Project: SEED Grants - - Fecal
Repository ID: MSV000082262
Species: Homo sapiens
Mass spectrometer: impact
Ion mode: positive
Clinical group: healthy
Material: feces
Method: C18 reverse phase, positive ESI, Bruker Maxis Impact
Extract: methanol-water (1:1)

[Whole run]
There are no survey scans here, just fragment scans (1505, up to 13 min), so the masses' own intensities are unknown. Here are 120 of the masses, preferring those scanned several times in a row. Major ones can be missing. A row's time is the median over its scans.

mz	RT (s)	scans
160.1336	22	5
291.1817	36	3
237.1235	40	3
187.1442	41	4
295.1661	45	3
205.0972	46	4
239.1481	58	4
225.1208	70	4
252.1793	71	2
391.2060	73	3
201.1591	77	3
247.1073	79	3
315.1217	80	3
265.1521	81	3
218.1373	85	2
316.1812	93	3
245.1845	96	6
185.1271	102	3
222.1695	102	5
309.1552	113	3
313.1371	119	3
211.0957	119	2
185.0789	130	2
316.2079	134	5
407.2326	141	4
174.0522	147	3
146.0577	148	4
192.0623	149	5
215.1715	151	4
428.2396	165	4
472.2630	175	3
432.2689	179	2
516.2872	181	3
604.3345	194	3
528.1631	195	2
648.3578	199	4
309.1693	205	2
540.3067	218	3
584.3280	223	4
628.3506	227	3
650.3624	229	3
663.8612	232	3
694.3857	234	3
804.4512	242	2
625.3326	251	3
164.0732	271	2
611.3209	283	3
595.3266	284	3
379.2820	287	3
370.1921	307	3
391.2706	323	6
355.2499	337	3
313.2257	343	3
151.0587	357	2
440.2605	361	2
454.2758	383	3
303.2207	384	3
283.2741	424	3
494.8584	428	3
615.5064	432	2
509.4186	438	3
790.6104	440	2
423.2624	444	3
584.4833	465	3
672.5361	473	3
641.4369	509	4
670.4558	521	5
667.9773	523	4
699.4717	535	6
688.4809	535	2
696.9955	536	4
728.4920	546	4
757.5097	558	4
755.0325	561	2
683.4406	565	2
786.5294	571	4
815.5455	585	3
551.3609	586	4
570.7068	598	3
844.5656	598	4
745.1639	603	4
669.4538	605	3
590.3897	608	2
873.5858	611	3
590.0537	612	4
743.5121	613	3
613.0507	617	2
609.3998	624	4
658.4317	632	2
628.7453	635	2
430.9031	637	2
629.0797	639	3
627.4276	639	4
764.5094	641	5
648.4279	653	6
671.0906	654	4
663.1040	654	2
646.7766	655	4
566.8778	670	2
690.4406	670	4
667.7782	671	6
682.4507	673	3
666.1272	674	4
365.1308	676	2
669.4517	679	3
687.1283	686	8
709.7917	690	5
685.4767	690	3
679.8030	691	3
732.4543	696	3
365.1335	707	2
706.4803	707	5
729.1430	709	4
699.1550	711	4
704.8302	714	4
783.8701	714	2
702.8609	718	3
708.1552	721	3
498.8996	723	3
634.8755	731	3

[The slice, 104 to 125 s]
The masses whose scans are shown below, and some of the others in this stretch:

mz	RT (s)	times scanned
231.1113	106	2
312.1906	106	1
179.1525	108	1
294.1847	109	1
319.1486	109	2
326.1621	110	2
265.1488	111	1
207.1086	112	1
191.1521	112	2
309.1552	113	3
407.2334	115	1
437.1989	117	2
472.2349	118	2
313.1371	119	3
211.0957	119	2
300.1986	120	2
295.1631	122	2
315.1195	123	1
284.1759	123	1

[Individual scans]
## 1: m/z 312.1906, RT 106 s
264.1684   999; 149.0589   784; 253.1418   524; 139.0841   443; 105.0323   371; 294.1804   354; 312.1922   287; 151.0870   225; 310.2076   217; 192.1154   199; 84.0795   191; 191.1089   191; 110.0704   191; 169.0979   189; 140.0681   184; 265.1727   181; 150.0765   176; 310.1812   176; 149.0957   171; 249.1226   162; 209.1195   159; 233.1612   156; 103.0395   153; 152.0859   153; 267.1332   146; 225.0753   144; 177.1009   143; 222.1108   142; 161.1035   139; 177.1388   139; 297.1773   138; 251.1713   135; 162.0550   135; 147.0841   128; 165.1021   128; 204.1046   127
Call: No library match. No formula scored well. Precursor loses H2O to 294.1804, C2H7N to 267.1332. By mass alone: 84.0795 C5H10N+. Often a marker: 84.0795 (lysine or pipecolate immonium); isomers are possible.

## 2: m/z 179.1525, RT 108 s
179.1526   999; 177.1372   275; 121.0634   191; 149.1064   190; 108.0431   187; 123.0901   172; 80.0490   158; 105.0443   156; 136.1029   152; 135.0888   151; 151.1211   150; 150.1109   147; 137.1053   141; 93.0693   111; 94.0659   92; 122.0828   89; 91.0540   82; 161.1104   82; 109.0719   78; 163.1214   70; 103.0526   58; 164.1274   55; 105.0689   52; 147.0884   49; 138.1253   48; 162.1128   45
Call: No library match. No formula scored well. Precursor loses C2H4 to 151.1211, C3H6 to 137.1053, C4H8 to 123.0901. By mass alone: 164.1274 C7H18NO3+.

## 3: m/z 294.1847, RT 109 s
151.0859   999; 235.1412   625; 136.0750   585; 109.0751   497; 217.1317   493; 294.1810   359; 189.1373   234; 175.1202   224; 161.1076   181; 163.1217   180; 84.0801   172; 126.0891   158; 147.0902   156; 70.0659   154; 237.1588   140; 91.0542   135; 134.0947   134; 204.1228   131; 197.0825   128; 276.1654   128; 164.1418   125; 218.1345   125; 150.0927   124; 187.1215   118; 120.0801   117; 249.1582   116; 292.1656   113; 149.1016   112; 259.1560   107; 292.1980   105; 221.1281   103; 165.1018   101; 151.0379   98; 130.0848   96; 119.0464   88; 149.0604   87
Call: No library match. No formula scored well. By mass alone: 84.0801 C5H10N+, 70.0659 C4H8N+. Often a marker: 84.0801 (lysine or pipecolate immonium), 70.0659 (proline immonium); isomers are possible.

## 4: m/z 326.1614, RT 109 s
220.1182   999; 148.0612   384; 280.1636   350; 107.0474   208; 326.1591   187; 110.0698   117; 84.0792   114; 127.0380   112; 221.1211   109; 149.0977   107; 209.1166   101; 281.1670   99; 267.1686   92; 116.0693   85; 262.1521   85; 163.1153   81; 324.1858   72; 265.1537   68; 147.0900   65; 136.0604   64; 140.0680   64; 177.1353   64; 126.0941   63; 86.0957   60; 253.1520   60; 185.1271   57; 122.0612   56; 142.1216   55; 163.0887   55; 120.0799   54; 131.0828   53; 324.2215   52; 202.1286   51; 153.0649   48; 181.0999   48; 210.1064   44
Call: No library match. No formula scored well. By mass alone: 116.0693 C5H10NO2+, 86.0957 C5H12N+, 84.0792 C5H10N+.

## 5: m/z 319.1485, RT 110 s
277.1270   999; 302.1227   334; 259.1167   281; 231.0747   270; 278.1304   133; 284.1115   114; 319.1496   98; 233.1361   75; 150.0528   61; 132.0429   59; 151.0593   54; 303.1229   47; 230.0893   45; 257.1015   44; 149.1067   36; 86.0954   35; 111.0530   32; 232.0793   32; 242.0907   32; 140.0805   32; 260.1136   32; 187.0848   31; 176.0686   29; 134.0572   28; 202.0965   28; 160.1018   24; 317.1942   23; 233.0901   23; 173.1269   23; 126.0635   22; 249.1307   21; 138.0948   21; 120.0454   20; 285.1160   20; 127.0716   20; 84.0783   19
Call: Tentative composition C14H19N6O3+. A better scan would help confirm this.
Fragment ions:
- 319.1496: C14H19N6O3+ precursor
- 303.1229: C13H15N6O3+ loss of CH4
- 302.1227: C14H16N5O3+ loss of NH3
- 284.1115: C14H14N5O2+ loss of H2O + NH3
- 277.1270: C13H17N4O3+ loss of CH2N2
- 259.1167: C13H15N4O2+ loss of CH4N2O
- 257.1015: C13H13N4O2+ loss of CH6N2O
- 231.0747: C12H11N2O3+ loss of C2H8N4

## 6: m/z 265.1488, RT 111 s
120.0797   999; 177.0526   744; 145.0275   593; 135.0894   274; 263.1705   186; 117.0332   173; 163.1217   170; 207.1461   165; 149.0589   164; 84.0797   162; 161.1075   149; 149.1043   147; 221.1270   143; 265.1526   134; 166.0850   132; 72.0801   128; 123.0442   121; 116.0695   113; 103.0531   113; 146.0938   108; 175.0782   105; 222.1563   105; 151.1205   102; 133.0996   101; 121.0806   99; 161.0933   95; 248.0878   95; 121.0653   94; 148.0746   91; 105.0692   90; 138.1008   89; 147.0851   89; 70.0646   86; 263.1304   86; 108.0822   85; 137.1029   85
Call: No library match. No formula scored well. By mass alone: 116.0695 C5H10NO2+, 108.0822 C7H10N+, 84.0797 C5H10N+, 72.0801 C4H10N+, 70.0646 C4H8N+. Often a marker: 84.0797 (lysine or pipecolate immonium); isomers are possible.

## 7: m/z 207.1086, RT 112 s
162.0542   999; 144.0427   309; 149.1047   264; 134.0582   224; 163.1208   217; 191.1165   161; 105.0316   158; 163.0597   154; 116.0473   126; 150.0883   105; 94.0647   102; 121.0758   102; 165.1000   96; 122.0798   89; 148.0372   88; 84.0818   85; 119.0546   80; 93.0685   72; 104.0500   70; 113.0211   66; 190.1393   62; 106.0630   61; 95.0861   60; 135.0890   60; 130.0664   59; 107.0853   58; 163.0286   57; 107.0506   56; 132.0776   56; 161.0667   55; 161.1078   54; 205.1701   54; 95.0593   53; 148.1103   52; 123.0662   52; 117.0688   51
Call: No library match. No formula scored well. By mass alone: 122.0798 C4H12NO3+.

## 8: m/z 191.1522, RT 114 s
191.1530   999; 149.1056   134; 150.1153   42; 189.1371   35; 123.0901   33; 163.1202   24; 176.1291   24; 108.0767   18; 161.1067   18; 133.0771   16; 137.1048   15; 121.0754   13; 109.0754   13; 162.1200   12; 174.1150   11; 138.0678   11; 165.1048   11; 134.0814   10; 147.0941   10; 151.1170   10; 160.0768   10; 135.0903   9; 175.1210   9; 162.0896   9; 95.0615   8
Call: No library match. No formula scored well. Precursor loses C2H4 to 163.1202, C3H6 to 149.1056, C5H8 to 123.0901.

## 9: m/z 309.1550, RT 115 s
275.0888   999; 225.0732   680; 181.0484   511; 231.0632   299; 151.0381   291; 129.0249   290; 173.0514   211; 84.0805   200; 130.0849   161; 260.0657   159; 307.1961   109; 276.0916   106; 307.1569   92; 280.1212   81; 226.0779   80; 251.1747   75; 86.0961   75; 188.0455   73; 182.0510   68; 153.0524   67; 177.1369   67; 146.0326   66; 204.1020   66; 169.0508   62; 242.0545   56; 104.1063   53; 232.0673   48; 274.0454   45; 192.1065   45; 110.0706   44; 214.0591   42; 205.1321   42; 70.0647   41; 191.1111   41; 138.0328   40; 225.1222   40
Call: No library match. No formula scored well. By mass alone: 104.1063 C5H14NO+, 86.0961 C5H12N+, 84.0805 C5H10N+. Often a marker: 84.0805 (lysine or pipecolate immonium); isomers are possible.

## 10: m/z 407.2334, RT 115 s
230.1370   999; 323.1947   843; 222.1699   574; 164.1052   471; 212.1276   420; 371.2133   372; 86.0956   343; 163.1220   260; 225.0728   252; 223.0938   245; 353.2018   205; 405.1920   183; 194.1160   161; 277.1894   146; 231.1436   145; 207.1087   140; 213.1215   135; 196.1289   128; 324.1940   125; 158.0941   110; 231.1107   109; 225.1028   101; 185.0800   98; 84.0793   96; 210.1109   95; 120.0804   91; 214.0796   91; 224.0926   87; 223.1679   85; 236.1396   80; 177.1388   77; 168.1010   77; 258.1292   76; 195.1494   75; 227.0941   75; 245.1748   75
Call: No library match. No formula scored well. Precursor loses 2 H2O to 371.2133, 3 H2O to 353.2018. By mass alone: 86.0956 C5H12N+, 84.0793 C5H10N+. Often a marker: 86.0956 (leucine or isoleucine immonium); isomers are possible.

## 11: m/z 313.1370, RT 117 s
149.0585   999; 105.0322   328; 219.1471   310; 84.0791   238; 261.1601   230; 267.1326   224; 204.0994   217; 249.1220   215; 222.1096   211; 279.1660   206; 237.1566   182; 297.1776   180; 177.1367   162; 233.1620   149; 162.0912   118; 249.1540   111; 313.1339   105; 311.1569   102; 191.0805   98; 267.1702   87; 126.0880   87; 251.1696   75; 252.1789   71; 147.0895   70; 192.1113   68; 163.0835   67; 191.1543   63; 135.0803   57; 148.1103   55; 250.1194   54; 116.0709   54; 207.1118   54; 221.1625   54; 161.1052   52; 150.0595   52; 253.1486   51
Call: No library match. No formula scored well. Precursor loses CH2O2 to 267.1326, CH2O2 + H2O to 249.1220. By mass alone: 116.0709 C5H10NO2+, 84.0791 C5H10N+. Often a marker: 84.0791 (lysine or pipecolate immonium); isomers are possible.

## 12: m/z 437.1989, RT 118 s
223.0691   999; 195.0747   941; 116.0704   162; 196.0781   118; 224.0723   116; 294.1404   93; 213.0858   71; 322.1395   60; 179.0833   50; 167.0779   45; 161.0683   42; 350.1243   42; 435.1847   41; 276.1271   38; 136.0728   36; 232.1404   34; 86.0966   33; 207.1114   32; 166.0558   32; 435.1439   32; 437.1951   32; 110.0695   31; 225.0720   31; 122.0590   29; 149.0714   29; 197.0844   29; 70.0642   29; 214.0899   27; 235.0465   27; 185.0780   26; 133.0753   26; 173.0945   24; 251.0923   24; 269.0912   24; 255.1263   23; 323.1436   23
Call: Tentative composition C20H29N4O7+.
Fragment ions:
- 350.1243: C17H20NO7+ loss of C3H9N3
- 322.1395: C15H20N3O5+
- 223.0691: C5H11N4O6+
- 179.0833: C9H11N2O2+
- 161.0683: C4H9N4O3+
- 116.0704: C5H10NO2+

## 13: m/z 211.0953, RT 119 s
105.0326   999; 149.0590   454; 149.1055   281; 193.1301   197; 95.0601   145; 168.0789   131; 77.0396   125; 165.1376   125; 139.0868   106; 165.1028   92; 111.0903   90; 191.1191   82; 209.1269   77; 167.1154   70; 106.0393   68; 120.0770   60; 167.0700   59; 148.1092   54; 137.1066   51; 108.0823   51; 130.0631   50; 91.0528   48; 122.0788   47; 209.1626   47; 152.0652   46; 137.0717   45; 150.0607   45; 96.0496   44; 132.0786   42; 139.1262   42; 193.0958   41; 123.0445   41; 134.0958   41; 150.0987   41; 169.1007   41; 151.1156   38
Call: Ion C11H15O4+, likely [M+H]+ of C11H14O4; structure open. A better scan would help confirm this.
Structure candidates for C11H14O4 [M+H]+, most likely first:
- 2-(2-Hydroxyethoxy)ethyl benzoate, O=C(OCCOCCO)c1ccccc1 (0.23)
- 2-(methoxymethoxy)ethyl benzoate, COCOCCOC(=O)c1ccccc1 (0.03)
- 2-(1-hydroxyethoxy)ethyl benzoate, CC(O)OCCOC(=O)c1ccccc1 (0.03)
- something else (0.71)
Fragment ions:
- 167.0700: C9H11O3+ loss of C2H4O
- 149.0590: C9H9O2+ loss of C2H6O2
- 123.0445: C7H7O2+ loss of C4H8O2
- 105.0326: C7H5O+
- 91.0528: C7H7+
- 77.0396: C6H5+

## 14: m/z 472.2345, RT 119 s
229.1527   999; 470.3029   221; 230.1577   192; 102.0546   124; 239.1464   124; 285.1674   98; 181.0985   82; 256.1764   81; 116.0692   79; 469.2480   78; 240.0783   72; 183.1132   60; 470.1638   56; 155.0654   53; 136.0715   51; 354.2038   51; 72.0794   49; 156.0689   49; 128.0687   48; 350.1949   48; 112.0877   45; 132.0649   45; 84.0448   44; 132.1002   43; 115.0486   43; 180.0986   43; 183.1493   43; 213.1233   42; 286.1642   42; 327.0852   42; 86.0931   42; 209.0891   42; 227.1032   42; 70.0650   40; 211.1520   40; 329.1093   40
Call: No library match. No formula scored well. By mass alone: 116.0692 C5H10NO2+, 102.0546 C4H8NO2+.

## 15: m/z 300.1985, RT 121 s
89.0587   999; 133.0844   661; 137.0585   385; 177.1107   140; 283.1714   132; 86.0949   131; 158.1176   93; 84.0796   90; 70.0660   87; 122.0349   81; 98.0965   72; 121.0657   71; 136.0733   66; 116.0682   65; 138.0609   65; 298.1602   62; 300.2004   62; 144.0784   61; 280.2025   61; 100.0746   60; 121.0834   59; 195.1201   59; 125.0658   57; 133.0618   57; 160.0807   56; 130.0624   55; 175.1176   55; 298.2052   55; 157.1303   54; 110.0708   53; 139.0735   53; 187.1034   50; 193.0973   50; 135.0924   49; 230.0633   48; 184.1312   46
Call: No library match. No formula scored well. Precursor loses NH3 to 283.1714. By mass alone: 98.0965 C6H12N+, 89.0587 C4H9O2+, 86.0949 C5H12N+, 84.0796 C5H10N+, 70.0660 C4H8N+. Often a marker: 89.0587 (polyethylene glycol unit); isomers are possible.

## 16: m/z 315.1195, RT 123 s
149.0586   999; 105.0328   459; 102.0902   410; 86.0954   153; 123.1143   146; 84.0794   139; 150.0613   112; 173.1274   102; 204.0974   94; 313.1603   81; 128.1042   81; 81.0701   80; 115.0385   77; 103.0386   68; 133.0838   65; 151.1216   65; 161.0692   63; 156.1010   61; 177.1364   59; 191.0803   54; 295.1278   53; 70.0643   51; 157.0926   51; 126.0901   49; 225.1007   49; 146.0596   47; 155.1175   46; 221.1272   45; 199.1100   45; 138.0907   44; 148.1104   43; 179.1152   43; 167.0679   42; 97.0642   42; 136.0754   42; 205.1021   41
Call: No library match. No formula scored well. By mass alone: 103.0386 C4H7O3+, 86.0954 C5H12N+, 84.0794 C5H10N+, 70.0643 C4H8N+. Often a marker: 86.0954 (leucine or isoleucine immonium); isomers are possible.

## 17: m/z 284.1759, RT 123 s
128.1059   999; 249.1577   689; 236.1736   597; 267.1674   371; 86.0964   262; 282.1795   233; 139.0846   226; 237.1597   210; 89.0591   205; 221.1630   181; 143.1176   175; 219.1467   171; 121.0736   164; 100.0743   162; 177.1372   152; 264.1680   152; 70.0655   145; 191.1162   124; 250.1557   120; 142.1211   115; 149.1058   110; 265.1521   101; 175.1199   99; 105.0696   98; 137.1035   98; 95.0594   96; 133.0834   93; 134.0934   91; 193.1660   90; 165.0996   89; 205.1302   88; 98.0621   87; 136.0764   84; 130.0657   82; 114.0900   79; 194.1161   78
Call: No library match. No formula scored well. Precursor loses HF to 264.1680, CH4S to 236.1736. By mass alone: 98.0621 C5H8NO+, 89.0591 C4H9O2+, 86.0964 C5H12N+, 70.0655 C4H8N+. Often a marker: 89.0591 (polyethylene glycol unit), 86.0964 (leucine or isoleucine immonium); isomers are possible.

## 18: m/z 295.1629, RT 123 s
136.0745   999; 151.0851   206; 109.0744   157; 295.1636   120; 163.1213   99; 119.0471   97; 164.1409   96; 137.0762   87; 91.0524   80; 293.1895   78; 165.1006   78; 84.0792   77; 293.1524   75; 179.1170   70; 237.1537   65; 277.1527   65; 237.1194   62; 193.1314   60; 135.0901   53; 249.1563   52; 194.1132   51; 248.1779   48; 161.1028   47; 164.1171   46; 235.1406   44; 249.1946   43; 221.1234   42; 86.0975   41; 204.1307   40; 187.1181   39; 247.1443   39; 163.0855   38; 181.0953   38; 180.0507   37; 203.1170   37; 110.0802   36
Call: [M+H]+ of C15H22N2O4; a weak lead is H-Tyr-Leu-OH, CC(C)CC(NC(=O)C(N)Cc1ccc(O)cc1)C(=O)O or something close to it. A better scan would help confirm this.
Structure candidates for C15H22N2O4 [M+H]+, most likely first:
- H-Tyr-Leu-OH, CC(C)CC(NC(=O)C(N)Cc1ccc(O)cc1)C(=O)O (0.26)
- H-Tyr-Ile-OH, CCC(C)C(NC(=O)C(N)Cc1ccc(O)cc1)C(=O)O (0.06)
- something else (0.68)
Fragment ions:
- 295.1636: C15H23N2O4+ precursor
- 277.1527: C15H21N2O3+ loss of H2O
- 179.1170: C10H15N2O+
- 151.0851: C8H11N2O+
- 136.0745: C8H10NO+
- 135.0901: C8H11N2+
- 119.0471: C3H7N2O3+
- 109.0744: C6H9N2+
- 86.0975: C5H12N+
- 84.0792: C5H10N+

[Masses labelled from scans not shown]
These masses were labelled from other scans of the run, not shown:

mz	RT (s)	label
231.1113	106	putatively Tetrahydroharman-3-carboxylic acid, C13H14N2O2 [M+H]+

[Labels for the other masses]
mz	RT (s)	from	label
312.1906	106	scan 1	unassigned
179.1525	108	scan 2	unassigned
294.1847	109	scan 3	unassigned
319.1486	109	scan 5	tentatively C14H19N6O3+
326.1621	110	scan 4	unassigned
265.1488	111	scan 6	unassigned
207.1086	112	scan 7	unassigned
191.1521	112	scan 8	unassigned
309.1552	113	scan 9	unassigned
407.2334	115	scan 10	unassigned
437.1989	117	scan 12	tentatively C20H29N4O7+
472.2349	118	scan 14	unassigned
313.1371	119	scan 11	unassigned
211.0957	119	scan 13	probably C11H14O4 [M+H]+
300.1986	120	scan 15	unassigned
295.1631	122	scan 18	tentatively H-Tyr-Leu-OH or an isomer, C15H22N2O4 [M+H]+
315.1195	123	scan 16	unassigned
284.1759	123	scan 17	unassigned